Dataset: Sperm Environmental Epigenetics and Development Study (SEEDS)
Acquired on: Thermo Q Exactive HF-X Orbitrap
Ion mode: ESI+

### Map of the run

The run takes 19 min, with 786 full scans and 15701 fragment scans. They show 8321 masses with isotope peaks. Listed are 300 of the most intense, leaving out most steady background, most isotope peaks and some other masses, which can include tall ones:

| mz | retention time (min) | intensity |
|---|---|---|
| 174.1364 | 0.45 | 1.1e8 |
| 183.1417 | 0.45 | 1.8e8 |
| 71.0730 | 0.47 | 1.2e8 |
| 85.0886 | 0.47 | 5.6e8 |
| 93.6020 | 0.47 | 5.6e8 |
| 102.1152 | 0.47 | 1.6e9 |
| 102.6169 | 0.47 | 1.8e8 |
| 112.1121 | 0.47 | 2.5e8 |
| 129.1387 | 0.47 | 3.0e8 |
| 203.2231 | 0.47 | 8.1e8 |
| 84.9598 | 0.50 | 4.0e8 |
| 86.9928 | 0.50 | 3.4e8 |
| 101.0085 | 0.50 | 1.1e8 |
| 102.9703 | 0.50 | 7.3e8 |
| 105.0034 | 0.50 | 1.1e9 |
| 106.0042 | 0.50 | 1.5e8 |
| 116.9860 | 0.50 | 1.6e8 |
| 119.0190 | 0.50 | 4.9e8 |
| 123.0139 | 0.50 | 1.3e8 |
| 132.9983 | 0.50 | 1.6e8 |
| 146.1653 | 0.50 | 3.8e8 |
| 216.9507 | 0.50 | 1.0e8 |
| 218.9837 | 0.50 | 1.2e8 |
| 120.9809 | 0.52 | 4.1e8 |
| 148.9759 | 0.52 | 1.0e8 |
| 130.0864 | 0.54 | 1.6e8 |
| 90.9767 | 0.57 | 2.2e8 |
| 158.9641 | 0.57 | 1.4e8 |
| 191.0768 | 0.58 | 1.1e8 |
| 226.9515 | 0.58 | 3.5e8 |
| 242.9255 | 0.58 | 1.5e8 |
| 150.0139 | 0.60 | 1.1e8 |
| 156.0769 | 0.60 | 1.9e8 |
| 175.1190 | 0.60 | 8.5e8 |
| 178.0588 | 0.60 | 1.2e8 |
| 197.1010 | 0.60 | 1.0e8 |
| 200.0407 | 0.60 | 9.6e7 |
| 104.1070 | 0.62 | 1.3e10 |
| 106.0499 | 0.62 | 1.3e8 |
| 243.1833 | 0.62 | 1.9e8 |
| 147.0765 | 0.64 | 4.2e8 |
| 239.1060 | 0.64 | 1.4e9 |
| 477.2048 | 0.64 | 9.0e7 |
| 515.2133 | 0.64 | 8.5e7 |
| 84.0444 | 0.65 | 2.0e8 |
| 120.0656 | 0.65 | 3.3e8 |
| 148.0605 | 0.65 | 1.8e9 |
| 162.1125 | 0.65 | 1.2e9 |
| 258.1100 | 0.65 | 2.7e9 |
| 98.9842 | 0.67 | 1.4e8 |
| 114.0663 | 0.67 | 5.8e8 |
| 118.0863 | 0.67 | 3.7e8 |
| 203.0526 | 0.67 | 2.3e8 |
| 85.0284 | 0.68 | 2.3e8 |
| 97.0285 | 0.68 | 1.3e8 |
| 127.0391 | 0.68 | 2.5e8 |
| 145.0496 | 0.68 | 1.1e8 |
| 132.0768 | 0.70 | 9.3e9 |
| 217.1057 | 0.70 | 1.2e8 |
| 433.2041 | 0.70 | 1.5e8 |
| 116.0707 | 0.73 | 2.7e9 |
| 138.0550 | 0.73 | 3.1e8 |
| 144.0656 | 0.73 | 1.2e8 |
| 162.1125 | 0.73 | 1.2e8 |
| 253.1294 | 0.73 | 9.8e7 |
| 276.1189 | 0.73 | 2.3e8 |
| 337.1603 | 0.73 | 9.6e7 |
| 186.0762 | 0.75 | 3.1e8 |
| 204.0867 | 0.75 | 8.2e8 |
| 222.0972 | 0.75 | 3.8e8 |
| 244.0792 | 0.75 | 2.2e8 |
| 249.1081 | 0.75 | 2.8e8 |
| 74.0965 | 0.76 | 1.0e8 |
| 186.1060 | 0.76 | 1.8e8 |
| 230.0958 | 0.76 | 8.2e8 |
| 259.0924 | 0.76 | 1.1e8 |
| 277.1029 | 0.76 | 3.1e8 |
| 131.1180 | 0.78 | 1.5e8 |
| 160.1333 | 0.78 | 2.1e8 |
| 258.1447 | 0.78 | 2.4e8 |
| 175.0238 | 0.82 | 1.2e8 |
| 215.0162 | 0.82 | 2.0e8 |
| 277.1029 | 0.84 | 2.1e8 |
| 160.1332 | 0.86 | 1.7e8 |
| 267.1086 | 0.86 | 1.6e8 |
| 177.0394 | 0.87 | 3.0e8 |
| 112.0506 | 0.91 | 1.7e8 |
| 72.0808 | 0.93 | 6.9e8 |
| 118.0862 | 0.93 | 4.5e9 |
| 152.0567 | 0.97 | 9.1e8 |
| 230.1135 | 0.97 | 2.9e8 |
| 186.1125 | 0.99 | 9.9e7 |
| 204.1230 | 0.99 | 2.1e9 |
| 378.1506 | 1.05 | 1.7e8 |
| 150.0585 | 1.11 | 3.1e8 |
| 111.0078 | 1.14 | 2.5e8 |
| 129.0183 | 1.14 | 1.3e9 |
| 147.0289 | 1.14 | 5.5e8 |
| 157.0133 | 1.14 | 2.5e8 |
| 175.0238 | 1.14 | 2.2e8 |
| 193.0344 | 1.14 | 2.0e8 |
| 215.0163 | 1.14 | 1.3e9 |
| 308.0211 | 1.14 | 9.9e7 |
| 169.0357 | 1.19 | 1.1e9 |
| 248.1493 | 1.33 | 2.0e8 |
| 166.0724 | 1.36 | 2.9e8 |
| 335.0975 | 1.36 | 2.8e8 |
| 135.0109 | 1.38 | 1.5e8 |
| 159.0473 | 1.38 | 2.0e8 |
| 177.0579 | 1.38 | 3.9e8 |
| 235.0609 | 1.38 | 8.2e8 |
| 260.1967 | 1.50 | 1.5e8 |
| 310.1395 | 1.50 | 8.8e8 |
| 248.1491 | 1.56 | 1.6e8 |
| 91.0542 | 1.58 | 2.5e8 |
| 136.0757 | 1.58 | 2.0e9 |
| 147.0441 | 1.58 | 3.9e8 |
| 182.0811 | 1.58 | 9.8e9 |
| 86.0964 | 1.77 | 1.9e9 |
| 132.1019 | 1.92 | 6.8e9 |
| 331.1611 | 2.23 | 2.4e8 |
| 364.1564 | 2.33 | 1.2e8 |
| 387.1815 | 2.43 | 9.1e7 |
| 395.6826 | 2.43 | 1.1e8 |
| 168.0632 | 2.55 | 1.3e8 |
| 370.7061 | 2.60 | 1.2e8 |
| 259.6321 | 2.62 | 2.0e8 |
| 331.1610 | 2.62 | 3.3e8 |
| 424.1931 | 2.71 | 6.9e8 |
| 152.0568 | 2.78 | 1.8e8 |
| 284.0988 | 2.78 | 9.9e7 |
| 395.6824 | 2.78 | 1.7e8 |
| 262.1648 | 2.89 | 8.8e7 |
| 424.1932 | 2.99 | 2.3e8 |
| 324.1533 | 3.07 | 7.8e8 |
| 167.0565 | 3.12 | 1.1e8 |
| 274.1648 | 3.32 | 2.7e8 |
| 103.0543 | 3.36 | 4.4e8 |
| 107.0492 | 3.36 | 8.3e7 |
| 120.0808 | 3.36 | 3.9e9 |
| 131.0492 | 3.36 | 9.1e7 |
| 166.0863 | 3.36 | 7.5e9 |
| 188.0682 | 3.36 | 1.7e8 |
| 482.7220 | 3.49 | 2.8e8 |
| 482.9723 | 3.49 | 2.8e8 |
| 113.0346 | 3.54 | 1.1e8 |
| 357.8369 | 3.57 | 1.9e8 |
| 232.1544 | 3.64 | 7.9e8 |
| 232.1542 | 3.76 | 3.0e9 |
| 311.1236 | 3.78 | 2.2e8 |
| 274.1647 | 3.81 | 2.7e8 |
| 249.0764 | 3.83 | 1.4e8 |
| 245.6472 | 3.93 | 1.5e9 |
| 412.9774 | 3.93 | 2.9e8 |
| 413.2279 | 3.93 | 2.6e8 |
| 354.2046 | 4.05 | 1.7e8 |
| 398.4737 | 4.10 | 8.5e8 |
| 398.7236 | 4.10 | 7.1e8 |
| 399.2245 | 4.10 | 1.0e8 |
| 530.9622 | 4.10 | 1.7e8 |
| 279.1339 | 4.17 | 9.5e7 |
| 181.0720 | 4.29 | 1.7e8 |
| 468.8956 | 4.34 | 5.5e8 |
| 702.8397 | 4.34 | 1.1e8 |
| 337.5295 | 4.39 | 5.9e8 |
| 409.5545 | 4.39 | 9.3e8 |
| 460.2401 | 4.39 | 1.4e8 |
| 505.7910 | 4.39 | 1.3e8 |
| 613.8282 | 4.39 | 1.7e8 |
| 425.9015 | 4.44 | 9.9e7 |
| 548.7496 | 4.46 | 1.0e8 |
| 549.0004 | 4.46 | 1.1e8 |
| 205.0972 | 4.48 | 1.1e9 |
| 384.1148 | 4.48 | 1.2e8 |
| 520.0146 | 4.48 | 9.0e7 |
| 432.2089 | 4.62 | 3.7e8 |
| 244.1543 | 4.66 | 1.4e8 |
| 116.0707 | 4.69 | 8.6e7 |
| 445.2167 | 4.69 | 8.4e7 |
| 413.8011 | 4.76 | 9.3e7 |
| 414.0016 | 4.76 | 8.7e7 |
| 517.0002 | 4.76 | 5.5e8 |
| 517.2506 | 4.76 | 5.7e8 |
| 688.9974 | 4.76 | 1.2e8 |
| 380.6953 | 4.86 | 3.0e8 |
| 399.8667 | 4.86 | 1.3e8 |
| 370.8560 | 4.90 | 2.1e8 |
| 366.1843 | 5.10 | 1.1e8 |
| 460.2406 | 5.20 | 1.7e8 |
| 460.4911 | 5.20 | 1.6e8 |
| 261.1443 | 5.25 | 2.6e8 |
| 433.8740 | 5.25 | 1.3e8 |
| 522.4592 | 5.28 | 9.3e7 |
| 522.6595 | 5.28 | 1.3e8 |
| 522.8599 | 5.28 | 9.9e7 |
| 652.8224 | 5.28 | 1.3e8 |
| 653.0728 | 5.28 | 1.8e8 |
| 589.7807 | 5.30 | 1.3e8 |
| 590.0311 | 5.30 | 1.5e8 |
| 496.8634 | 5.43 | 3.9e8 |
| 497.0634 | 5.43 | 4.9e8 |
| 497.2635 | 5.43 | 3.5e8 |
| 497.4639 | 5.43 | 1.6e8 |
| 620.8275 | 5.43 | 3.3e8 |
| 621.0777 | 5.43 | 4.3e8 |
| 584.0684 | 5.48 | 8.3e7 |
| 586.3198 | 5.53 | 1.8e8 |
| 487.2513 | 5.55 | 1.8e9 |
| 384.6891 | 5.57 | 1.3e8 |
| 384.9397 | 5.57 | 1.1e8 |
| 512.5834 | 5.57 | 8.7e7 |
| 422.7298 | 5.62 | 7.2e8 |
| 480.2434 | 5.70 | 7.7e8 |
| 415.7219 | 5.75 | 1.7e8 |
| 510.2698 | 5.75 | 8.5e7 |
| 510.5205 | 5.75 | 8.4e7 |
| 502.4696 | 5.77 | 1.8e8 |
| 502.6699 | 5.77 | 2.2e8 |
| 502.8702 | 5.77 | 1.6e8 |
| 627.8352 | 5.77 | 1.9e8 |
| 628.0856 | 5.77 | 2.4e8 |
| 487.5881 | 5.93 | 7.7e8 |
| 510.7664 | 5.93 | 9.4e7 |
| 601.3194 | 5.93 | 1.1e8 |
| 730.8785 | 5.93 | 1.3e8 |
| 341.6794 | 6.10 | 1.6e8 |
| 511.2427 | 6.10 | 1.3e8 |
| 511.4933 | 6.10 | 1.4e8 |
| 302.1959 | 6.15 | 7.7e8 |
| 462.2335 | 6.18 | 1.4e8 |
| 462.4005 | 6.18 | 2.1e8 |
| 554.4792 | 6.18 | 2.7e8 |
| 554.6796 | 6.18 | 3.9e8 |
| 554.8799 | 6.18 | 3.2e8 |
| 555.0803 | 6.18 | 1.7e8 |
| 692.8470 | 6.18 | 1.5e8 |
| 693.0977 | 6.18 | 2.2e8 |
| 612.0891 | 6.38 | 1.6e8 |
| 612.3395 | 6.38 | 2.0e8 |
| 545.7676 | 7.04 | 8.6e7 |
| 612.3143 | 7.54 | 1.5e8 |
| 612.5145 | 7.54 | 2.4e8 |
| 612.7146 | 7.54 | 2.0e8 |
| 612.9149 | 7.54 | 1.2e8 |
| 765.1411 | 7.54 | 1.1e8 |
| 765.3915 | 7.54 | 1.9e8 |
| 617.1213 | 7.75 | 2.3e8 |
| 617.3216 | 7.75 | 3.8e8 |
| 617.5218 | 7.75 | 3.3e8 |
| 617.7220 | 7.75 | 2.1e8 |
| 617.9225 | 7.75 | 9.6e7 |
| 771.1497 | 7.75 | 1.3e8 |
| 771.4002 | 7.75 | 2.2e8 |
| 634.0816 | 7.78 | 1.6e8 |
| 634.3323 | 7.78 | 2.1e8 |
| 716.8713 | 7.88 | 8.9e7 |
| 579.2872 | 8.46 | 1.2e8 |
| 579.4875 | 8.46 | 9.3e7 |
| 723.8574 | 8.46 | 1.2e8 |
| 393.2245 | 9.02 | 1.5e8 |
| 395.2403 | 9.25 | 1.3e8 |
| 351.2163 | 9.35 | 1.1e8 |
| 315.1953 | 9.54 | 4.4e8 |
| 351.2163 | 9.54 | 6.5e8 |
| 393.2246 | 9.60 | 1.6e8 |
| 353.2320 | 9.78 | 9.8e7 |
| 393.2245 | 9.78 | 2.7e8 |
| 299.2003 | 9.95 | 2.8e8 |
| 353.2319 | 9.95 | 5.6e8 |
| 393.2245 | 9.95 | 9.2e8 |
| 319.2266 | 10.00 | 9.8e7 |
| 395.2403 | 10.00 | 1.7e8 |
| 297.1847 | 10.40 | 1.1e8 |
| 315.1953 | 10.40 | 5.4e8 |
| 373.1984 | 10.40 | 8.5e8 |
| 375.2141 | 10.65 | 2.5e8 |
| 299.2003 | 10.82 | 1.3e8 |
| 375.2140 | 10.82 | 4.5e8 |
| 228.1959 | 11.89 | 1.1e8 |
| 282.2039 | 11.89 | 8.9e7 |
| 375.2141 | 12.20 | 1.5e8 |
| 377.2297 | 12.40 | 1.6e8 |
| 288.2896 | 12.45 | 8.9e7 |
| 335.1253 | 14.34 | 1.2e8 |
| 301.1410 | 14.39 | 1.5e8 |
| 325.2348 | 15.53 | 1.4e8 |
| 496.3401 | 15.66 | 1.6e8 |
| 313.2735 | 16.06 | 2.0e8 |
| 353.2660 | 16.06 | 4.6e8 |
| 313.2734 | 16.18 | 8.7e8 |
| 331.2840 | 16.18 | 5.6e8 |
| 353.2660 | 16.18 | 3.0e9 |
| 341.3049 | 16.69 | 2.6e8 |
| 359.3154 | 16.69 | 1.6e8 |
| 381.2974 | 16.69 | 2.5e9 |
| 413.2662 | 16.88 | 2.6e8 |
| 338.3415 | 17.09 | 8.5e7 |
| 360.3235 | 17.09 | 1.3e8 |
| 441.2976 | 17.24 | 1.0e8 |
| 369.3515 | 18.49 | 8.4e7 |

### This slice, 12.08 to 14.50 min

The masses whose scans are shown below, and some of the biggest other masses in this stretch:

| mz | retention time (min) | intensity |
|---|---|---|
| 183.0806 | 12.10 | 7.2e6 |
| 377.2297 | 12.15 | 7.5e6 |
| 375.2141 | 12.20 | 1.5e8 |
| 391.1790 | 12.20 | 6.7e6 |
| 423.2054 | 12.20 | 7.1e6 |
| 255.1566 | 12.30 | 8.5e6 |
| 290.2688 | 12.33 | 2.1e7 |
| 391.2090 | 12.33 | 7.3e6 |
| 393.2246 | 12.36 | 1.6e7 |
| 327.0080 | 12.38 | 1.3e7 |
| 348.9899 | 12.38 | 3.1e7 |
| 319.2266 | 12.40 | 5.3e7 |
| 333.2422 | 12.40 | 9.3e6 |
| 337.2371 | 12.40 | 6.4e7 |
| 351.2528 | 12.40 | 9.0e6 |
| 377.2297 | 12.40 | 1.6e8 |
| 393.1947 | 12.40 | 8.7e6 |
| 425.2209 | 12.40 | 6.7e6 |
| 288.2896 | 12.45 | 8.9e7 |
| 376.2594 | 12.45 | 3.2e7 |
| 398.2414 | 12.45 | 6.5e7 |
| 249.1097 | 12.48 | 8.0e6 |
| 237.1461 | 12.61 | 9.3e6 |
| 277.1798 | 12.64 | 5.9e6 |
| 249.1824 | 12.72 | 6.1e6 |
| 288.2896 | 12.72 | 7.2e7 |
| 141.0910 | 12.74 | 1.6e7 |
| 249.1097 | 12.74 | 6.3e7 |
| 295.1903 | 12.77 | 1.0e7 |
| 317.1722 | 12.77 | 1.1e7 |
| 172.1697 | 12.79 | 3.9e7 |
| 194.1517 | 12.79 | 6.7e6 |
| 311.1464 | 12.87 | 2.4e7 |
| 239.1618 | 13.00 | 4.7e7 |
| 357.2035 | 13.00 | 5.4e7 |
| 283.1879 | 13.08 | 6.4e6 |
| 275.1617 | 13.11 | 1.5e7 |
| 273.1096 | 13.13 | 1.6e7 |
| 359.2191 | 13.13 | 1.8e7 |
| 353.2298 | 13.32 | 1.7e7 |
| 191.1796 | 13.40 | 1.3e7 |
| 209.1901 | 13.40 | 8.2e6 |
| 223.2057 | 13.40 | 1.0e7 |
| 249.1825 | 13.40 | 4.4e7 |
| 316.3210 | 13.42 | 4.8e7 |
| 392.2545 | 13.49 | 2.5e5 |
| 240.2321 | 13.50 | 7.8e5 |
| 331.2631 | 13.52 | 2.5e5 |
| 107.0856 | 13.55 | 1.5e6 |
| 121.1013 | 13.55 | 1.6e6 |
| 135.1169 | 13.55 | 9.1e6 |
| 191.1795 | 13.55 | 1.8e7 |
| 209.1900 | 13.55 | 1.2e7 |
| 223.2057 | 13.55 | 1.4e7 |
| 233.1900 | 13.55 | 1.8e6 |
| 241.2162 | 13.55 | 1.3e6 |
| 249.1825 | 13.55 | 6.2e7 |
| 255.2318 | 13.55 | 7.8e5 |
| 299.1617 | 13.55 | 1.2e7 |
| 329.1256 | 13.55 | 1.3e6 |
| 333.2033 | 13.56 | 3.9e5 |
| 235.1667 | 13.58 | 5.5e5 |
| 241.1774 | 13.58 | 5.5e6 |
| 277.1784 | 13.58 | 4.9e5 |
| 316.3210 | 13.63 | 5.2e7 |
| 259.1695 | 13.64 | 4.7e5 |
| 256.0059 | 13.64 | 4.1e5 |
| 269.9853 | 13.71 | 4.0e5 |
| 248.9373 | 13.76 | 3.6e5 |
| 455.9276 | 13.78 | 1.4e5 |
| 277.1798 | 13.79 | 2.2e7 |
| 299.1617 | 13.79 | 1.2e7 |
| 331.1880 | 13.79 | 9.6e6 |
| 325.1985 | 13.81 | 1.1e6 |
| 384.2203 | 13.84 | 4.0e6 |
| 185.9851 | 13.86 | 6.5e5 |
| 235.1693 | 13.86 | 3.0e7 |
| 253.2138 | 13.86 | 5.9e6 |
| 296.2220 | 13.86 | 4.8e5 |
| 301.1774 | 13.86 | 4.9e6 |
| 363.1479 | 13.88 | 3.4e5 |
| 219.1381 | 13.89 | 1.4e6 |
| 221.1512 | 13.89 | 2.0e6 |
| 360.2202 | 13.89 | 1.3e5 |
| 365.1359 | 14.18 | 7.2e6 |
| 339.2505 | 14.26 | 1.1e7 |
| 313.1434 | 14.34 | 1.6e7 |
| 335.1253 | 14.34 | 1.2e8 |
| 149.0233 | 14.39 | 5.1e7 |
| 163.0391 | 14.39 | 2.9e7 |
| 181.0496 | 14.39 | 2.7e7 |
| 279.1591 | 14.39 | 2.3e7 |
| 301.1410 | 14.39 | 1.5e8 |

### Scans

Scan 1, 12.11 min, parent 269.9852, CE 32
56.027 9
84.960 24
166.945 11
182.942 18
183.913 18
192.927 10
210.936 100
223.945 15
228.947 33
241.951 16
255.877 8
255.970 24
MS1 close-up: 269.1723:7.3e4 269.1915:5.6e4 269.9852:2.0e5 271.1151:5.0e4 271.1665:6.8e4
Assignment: Likely inorganic or metal-containing ion.

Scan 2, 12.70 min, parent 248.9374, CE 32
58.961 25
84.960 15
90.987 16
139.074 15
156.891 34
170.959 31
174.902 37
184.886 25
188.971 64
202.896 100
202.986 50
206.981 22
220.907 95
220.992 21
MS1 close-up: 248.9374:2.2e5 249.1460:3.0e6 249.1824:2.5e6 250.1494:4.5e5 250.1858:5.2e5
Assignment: Likely inorganic or metal-containing ion. The spectrum may be mixed.

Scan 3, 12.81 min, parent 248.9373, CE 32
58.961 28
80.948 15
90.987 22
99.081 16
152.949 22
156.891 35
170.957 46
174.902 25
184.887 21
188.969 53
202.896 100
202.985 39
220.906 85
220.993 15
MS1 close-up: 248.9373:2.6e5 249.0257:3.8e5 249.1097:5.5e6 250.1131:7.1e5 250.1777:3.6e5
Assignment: Likely inorganic or metal-containing ion. The spectrum may be mixed.

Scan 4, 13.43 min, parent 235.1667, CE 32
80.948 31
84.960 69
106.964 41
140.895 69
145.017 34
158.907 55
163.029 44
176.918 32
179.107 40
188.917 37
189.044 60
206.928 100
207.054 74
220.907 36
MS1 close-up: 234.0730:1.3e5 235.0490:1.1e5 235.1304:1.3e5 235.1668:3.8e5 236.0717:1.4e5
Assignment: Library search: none. No formula scored well. The spectrum may be mixed.

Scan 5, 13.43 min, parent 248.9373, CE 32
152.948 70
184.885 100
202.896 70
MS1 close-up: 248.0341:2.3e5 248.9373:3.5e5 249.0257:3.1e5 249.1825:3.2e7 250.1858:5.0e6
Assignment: Likely inorganic or metal-containing ion. A better scan would help confirm this. The spectrum may be mixed.

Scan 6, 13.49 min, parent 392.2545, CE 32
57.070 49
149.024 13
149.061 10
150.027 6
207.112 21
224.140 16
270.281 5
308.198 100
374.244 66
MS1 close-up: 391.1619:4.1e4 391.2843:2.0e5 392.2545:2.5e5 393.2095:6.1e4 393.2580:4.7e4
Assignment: C21H34N3O4+; most likely C21H33N3O4 as [M+H]+. No structure assigned.
Candidates for C21H33N3O4 [M+H]+, with the chance of each:
- 0.19 CC(C)(C)C(=O)Nc1cc(NC(=O)C(C)(C)C)c(O)c(NC(=O)C(C)(C)C)c1 (in silico)
- 0.81 other
Peaks:
- 57.070 C4H9+
- 149.024 C8H5O3+
- 149.061 C9H9O2+
- 207.112 C11H15N2O2+ (loss of C10H19NO2)
- 224.140 C11H18N3O2+ (loss of C10H16O2)
- 308.198 C16H26N3O3+ (loss of C5H8O)
- 374.244 C21H32N3O3+ (loss of H2O)

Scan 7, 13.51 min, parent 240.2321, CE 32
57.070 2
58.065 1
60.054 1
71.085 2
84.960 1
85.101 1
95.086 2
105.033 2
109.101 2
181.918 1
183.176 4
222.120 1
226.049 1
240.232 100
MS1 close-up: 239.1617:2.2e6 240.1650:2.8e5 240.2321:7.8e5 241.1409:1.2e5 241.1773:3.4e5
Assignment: Composition C15H30NO+; not identified further. Possibly formed in the source.

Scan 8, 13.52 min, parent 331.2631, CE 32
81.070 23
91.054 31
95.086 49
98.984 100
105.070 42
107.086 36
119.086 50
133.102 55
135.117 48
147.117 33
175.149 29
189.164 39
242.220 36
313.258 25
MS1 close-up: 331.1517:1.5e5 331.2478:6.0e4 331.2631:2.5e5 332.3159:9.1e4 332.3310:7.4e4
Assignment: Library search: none. No formula scored well. Low-mass fragments fit 147.117 C11H15+, 135.117 C10H15+, 133.102 C10H13+, 119.086 C9H11+, 107.086 C8H11+, 105.070 C8H9+, 95.086 C7H11+, 91.054 C7H7+, 81.070 C6H9+. Possible markers: 91.054 (benzyl or tropylium). The spectrum may be mixed.

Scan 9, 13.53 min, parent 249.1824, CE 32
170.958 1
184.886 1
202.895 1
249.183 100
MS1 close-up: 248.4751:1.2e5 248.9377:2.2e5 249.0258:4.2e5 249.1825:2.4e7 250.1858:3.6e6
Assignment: Likely inorganic or metal-containing ion. A better scan would help confirm this.

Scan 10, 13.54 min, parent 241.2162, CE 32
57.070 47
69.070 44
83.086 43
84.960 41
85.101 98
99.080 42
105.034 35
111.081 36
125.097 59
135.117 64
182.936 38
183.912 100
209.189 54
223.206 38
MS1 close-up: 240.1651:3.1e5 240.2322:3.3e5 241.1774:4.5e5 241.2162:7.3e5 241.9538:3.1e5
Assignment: C15H29O2+; most likely C15H28O2 as [M+H]+. No structure assigned. The spectrum may be mixed.
Peaks:
- 57.070 C4H9+ (loss of C11H20O2)
- 69.070 C5H9+ (loss of C10H20O2)
- 83.086 C6H11+ (loss of C9H18O2)
- 85.101 C6H13+ (loss of C9H16O2)
- 99.080 C6H11O+ (loss of C9H18O)
- 111.081 C7H11O+ (loss of C8H18O)
- 125.097 C8H13O+ (loss of C7H16O)
- 223.206 C15H27O+ (loss of H2O)

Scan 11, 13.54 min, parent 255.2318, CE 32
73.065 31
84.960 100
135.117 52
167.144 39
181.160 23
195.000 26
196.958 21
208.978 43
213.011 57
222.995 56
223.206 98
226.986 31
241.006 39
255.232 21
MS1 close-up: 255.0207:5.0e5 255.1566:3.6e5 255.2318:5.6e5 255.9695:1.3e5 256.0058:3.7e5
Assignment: Composition C16H31O2+; not identified further. A better scan would help confirm this. Some main peaks are unassigned, so the spectrum may be mixed. The spectrum may be mixed.

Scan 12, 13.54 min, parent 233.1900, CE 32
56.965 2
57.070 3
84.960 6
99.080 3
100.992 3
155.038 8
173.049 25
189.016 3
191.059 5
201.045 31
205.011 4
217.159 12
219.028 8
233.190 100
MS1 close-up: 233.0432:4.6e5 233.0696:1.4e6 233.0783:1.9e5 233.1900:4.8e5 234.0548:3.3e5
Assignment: Tentative composition C16H25O+. The call may need more than this one scan. The spectrum may be mixed.

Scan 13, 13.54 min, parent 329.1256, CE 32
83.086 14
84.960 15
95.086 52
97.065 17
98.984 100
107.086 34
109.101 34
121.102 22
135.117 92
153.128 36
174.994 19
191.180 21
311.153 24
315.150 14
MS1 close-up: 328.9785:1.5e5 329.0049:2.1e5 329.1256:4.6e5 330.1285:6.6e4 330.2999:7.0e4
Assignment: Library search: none. No formula scored well. Low-mass fragments fit 153.128 C10H17O+, 135.117 C10H15+, 121.102 C9H13+, 109.101 C8H13+, 107.086 C8H11+, 97.065 C6H9O+, 95.086 C7H11+, 83.086 C6H11+.

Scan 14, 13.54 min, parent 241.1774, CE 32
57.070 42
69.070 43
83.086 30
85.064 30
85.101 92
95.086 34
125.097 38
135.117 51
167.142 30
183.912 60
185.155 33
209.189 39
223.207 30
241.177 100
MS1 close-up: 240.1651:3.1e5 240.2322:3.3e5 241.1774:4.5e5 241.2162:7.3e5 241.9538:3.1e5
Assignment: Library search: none. No formula scored well. Low-mass fragments fit 85.101 C6H13+, 57.070 C4H9+. The spectrum may be mixed.

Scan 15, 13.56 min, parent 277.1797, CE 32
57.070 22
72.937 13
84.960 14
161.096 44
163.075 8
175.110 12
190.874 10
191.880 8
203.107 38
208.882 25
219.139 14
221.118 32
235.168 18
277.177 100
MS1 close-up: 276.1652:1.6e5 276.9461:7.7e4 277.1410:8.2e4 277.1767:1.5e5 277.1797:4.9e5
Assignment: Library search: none. Tentative formulas, best first: C17H25O3+, score 0.53. Under C17H25O3+: assigned product ions: 221.118 C13H17O3+, 203.107 C13H15O2+, 163.075 C10H11O2+, 161.096 C11H13O+, 57.070 C4H9+. Neutral losses: C2H2O to 235.168, C4H8 to 221.118. The spectrum may be mixed.

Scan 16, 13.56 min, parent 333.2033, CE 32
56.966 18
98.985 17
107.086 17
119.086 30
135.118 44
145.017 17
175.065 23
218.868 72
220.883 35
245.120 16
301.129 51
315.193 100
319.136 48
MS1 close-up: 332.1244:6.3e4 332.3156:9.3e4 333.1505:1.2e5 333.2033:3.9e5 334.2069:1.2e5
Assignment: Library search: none. No formula scored well. Neutral losses: H2O to 315.193. Low-mass fragments fit 119.086 C9H11+, 107.086 C8H11+.

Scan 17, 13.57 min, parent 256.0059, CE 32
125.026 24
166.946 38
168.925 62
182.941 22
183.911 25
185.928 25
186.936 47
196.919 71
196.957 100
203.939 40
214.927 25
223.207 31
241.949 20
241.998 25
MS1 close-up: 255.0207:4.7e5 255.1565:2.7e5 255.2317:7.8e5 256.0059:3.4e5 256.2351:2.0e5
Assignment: Likely inorganic or metal-containing ion. The spectrum may be mixed.

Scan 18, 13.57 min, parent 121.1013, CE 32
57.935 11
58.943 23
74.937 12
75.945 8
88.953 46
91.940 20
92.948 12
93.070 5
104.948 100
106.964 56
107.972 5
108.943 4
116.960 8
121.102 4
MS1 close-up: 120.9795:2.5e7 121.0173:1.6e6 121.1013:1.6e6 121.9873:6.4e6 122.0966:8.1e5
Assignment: Composition C9H13+; not identified further. Possibly formed in the source. Some main peaks are unassigned, so the spectrum may be mixed. The spectrum may be mixed.

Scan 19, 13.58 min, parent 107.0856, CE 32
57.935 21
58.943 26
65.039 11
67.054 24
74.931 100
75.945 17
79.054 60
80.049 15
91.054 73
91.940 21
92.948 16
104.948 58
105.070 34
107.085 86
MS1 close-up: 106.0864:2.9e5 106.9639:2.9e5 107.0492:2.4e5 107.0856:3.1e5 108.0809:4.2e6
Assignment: Composition C8H11+; not identified further. The spectrum may be mixed.

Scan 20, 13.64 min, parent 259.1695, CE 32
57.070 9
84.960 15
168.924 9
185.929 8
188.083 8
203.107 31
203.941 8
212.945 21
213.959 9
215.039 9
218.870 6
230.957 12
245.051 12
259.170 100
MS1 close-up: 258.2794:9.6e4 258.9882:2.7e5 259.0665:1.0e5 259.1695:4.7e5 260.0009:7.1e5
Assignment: Tentative composition C17H23O2+. The spectrum may be mixed.

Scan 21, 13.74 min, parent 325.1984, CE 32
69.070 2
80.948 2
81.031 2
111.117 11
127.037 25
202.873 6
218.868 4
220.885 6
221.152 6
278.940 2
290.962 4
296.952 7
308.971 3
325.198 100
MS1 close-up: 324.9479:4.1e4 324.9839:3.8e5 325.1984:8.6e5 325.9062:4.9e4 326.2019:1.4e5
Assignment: C16H30NaO5+; most likely C16H30O5 as [M+Na]+. No structure assigned. Likely class: Carboxylic acids and derivatives.
Candidates for C16H30O5 [M+Na]+, with the chance of each:
- 0.07 CC(C)C(=O)OCC(C)(C)C(OC(=O)C(C)(C)O)C(C)C (in silico)
- 0.03 CC(C)C(=O)OC(C(C)C)C(C)(C)COC(=O)C(C)(C)O (in silico)
- 0.90 other
Peaks:
- 69.070 C5H9+
- 81.031 C3H6NaO+
- 111.117 C8H15+
- 127.037 C4H8NaO3+ (loss of C12H22O2)
- 221.152 C12H22NaO2+ (loss of C4H8O3)
- 325.198 C16H30NaO5+ precursor

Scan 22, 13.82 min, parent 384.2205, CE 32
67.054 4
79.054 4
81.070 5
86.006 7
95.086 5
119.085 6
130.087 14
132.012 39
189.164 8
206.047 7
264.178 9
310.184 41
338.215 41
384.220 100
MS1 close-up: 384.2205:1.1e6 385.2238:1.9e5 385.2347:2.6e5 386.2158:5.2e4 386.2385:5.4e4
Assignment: C20H34NO4S+; most likely C20H33NO4S as [M+H]+. No structure assigned.
Peaks:
- 67.054 C5H7+
- 79.054 C6H7+
- 81.070 C6H9+
- 86.006 C3H4NS+
- 95.086 C7H11+
- 119.085 C9H11+
- 130.087 C6H12NO2+
- 132.012 C4H6NO2S+
- 189.164 C14H21+ (loss of C6H13NO4S)
- 264.178 C16H26NS+ (loss of C4H8O4)
- 310.184 C17H28NO2S+ (loss of C3H6O2)
- 338.215 C19H32NO2S+ (loss of CH2O2)
- 384.220 C20H34NO4S+ precursor

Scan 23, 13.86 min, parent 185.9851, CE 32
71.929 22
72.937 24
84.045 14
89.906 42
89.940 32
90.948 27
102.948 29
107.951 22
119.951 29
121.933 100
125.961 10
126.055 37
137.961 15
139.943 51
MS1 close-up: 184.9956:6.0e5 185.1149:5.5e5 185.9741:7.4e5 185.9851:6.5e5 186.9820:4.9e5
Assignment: Likely inorganic or metal-containing ion. The spectrum may be mixed.

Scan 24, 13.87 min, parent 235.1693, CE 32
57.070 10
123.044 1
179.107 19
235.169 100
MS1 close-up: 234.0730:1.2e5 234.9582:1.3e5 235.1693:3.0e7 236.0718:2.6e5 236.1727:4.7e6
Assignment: [M+H]+ of C15H22O2, probably 3,5-Ditert-butyl-4-hydroxybenzaldehyde, CC(C)(C)c1cc(C=O)cc(C(C)(C)C)c1O.
Candidates for C15H22O2 [M+H]+, with the chance of each:
- 0.88 3,5-Ditert-butyl-4-hydroxybenzaldehyde, CC(C)(C)c1cc(C=O)cc(C(C)(C)C)c1O
- 0.06 3,5-Di-tert-butylsalicylaldehyde, CC(C)(C)c1cc(C=O)c(O)c(C(C)(C)C)c1
- 0.06 other
Peaks:
- 57.070 C4H9+ (piece *C(C)(C)C)
- 179.107 C11H15O2+ (piece *c1cc(C=O)cc(C(C)(C)C)c1O)
- 235.169 C15H23O2+ precursor

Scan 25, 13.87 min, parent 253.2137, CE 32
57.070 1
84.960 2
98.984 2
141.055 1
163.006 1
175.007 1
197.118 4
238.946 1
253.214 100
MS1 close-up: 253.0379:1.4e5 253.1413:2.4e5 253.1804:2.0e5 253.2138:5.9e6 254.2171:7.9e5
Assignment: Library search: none. No formula scored well. Low-mass fragments fit 57.070 C4H9+.

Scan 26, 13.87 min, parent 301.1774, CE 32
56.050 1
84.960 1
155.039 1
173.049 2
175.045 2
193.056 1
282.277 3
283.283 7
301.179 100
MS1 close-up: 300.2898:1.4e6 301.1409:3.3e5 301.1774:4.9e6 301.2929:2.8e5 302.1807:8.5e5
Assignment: Composition C17H26NaO3+; not identified further. This ion alone may not settle the call.

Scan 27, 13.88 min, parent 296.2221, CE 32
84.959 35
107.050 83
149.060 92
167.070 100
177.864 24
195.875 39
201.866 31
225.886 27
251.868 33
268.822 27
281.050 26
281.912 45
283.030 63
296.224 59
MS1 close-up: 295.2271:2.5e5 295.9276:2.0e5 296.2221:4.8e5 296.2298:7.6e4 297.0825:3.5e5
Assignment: C17H30NO3+; most likely C17H26O3 as [M+NH4]+. No structure assigned. Some main peaks are unassigned, so the spectrum may be mixed.

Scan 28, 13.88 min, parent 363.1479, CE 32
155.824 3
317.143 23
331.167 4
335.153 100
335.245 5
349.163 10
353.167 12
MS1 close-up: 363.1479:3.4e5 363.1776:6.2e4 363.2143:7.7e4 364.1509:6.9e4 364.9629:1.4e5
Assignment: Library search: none. Tentative formulas, best first: C19H24ClN2O3+, score 0.16. Neutral losses: CO to 335.153, CH2O2 to 317.143.

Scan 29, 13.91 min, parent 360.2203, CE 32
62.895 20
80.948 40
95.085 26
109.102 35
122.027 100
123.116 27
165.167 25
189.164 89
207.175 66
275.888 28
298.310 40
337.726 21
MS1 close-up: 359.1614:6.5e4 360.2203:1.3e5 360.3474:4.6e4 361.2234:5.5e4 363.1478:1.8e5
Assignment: C18H34NO4S+; most likely C18H33NO4S as [M+H]+. No structure assigned. A better scan would help confirm this.
Peaks:
- 95.085 C7H11+
- 109.102 C8H13+
- 122.027 C3H8NO2S+
- 123.116 C9H15+
- 189.164 C14H21+
- 207.175 C14H23O+ (loss of C4H11NO3S)

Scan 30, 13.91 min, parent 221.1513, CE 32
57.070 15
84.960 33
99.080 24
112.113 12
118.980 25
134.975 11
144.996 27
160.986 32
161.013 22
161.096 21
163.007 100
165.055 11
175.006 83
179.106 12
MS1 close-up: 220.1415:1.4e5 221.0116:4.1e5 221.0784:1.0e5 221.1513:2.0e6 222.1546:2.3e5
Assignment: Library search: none. No formula scored well. Low-mass fragments fit 112.113 C7H14N+, 99.080 C6H11O+, 57.070 C4H9+.

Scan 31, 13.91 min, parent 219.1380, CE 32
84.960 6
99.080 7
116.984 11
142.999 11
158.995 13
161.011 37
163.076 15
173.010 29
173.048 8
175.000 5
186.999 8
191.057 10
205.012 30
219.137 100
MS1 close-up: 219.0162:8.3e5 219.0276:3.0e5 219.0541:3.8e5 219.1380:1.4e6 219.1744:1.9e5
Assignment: Tentative composition C14H19O2+. The call may need more than this one scan. The spectrum may be mixed.

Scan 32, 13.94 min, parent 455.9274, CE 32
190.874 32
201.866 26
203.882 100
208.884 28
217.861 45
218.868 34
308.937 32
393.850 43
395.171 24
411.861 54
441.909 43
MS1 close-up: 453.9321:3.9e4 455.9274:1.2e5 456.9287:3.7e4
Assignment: Likely inorganic or metal-containing ion.

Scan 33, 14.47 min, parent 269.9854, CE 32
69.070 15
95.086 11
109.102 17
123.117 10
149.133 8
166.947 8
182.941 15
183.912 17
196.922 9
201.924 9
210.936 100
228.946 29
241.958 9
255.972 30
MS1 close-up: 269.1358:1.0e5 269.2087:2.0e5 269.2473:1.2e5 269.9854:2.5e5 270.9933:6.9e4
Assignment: Likely inorganic or metal-containing ion.

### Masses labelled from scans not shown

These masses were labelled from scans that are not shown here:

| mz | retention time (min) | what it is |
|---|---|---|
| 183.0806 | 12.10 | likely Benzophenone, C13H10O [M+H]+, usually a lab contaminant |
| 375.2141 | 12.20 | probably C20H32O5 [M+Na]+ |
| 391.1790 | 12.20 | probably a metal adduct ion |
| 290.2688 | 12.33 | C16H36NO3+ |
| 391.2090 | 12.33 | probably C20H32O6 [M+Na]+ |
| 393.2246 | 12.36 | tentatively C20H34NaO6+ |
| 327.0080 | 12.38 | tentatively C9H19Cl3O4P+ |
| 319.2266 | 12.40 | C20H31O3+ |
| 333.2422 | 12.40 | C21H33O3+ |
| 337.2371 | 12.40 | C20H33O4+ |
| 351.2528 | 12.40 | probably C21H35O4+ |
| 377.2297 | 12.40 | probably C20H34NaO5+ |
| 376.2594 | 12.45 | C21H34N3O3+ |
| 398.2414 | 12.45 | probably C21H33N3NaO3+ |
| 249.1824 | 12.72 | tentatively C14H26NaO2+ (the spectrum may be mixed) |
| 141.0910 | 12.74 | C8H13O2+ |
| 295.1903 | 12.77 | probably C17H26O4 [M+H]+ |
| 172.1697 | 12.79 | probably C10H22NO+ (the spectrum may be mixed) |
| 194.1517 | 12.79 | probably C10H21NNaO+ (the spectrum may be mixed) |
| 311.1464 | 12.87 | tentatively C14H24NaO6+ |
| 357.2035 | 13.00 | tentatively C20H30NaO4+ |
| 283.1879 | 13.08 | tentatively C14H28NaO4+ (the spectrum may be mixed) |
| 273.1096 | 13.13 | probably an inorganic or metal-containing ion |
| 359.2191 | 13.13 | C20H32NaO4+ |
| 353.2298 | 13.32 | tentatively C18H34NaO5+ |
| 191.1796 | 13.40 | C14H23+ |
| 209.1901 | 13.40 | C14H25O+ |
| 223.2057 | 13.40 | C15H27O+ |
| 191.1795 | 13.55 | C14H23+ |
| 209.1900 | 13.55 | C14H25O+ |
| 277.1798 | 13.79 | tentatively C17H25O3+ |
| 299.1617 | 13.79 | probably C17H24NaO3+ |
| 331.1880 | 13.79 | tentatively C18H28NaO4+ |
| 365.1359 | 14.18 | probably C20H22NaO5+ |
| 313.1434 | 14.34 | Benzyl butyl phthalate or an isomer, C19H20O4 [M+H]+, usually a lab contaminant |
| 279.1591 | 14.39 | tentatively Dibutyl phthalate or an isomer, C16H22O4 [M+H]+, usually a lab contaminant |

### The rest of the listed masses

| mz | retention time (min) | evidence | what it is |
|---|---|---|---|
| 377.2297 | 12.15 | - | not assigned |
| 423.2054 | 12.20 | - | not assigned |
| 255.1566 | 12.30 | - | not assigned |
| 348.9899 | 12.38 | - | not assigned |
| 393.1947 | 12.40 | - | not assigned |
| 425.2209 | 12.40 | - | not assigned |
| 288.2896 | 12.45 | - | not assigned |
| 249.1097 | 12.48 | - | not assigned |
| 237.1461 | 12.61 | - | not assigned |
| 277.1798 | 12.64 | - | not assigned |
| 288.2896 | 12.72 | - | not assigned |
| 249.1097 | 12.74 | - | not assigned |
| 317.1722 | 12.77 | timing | probably [M+Na]+ of the molecule that gives 295.1903 (C17H26O4) |
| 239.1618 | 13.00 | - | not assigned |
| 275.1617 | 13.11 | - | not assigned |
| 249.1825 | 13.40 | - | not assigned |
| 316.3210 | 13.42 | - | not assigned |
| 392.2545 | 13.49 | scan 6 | probably C21H33N3O4 [M+H]+ |
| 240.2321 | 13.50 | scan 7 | probably C15H30NO+ |
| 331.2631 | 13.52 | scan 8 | not assigned |
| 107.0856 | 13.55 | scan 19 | probably C8H11+ (the spectrum may be mixed) |
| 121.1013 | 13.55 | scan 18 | probably C9H13+ (the spectrum may be mixed) |
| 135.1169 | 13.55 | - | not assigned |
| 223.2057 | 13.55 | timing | probably [M+H-H2O]+ of the molecule that gives 241.2162 (C15H28O2) |
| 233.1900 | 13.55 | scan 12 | tentatively C16H25O+ (the spectrum may be mixed) |
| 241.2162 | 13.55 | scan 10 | probably C15H28O2 [M+H]+ (the spectrum may be mixed) |
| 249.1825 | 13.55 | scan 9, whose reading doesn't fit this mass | not assigned |
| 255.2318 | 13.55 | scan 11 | probably C16H31O2+ (the spectrum may be mixed) |
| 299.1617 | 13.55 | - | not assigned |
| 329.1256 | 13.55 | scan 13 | not assigned |
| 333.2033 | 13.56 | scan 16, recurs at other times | not assigned (perhaps background, or a peak's tail) |
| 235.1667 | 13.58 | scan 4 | not assigned |
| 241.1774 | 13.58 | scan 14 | not assigned |
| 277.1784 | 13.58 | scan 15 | not assigned |
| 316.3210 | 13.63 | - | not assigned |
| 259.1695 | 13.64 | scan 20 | tentatively C17H23O2+ (the spectrum may be mixed) |
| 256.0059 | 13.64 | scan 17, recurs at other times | probably an inorganic or metal-containing ion (perhaps background, or a peak's tail) |
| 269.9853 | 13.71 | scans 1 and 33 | probably an inorganic or metal-containing ion |
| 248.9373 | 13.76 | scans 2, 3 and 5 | probably an inorganic or metal-containing ion |
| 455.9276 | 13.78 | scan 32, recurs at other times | probably an inorganic or metal-containing ion (perhaps background, or a peak's tail) |
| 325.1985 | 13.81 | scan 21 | probably C16H30O5 [M+Na]+ |
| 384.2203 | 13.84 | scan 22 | probably C20H33NO4S [M+H]+ |
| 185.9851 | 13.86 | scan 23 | probably an inorganic or metal-containing ion |
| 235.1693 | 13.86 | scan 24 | likely 3,5-Ditert-butyl-4-hydroxybenzaldehyde, C15H22O2 [M+H]+, usually a lab contaminant |
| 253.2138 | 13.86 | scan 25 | not assigned |
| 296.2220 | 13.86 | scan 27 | probably C17H26O3 [M+NH4]+ (the spectrum may be mixed) |
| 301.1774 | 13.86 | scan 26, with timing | probably [M+Na]+ of the molecule that gives 296.2220 (C17H26O3) |
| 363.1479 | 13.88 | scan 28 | not assigned |
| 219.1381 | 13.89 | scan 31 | tentatively C14H19O2+ (the spectrum may be mixed) |
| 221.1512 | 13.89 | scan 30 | not assigned |
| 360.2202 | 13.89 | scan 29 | probably C18H33NO4S [M+H]+ |
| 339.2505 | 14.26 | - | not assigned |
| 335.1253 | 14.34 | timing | probably [M+Na]+ of the molecule that gives 313.1434 (Benzyl butyl phthalate or an isomer), usually a lab contaminant |
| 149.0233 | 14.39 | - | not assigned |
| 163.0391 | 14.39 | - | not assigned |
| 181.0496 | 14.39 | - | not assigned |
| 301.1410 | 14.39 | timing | probably [M+Na]+ of the molecule that gives 279.1591 (tentatively Dibutyl phthalate or an isomer), usually a lab contaminant |

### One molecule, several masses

- At 12.77 min, 2 masses probably come from one molecule, C17H26O4: 295.1903 [M+H]+ and 317.1722 [M+Na]+.
- At 13.55 min, 2 masses probably come from one molecule, C15H28O2: 241.2162 [M+H]+ and 223.2057 [M+H-H2O]+.
- At 13.86 min, 2 masses probably come from one molecule, C17H26O3: 296.2220 [M+NH4]+ and 301.1774 [M+Na]+.
- At 14.34 min, 2 masses probably come from one molecule, Benzyl butyl phthalate or an isomer (C19H20O4), usually a lab contaminant: 313.1434 [M+H]+ and 335.1253 [M+Na]+.
- At 14.39 min, 2 masses probably come from one molecule, tentatively Dibutyl phthalate or an isomer (C16H22O4), usually a lab contaminant: 279.1591 [M+H]+ and 301.1410 [M+Na]+.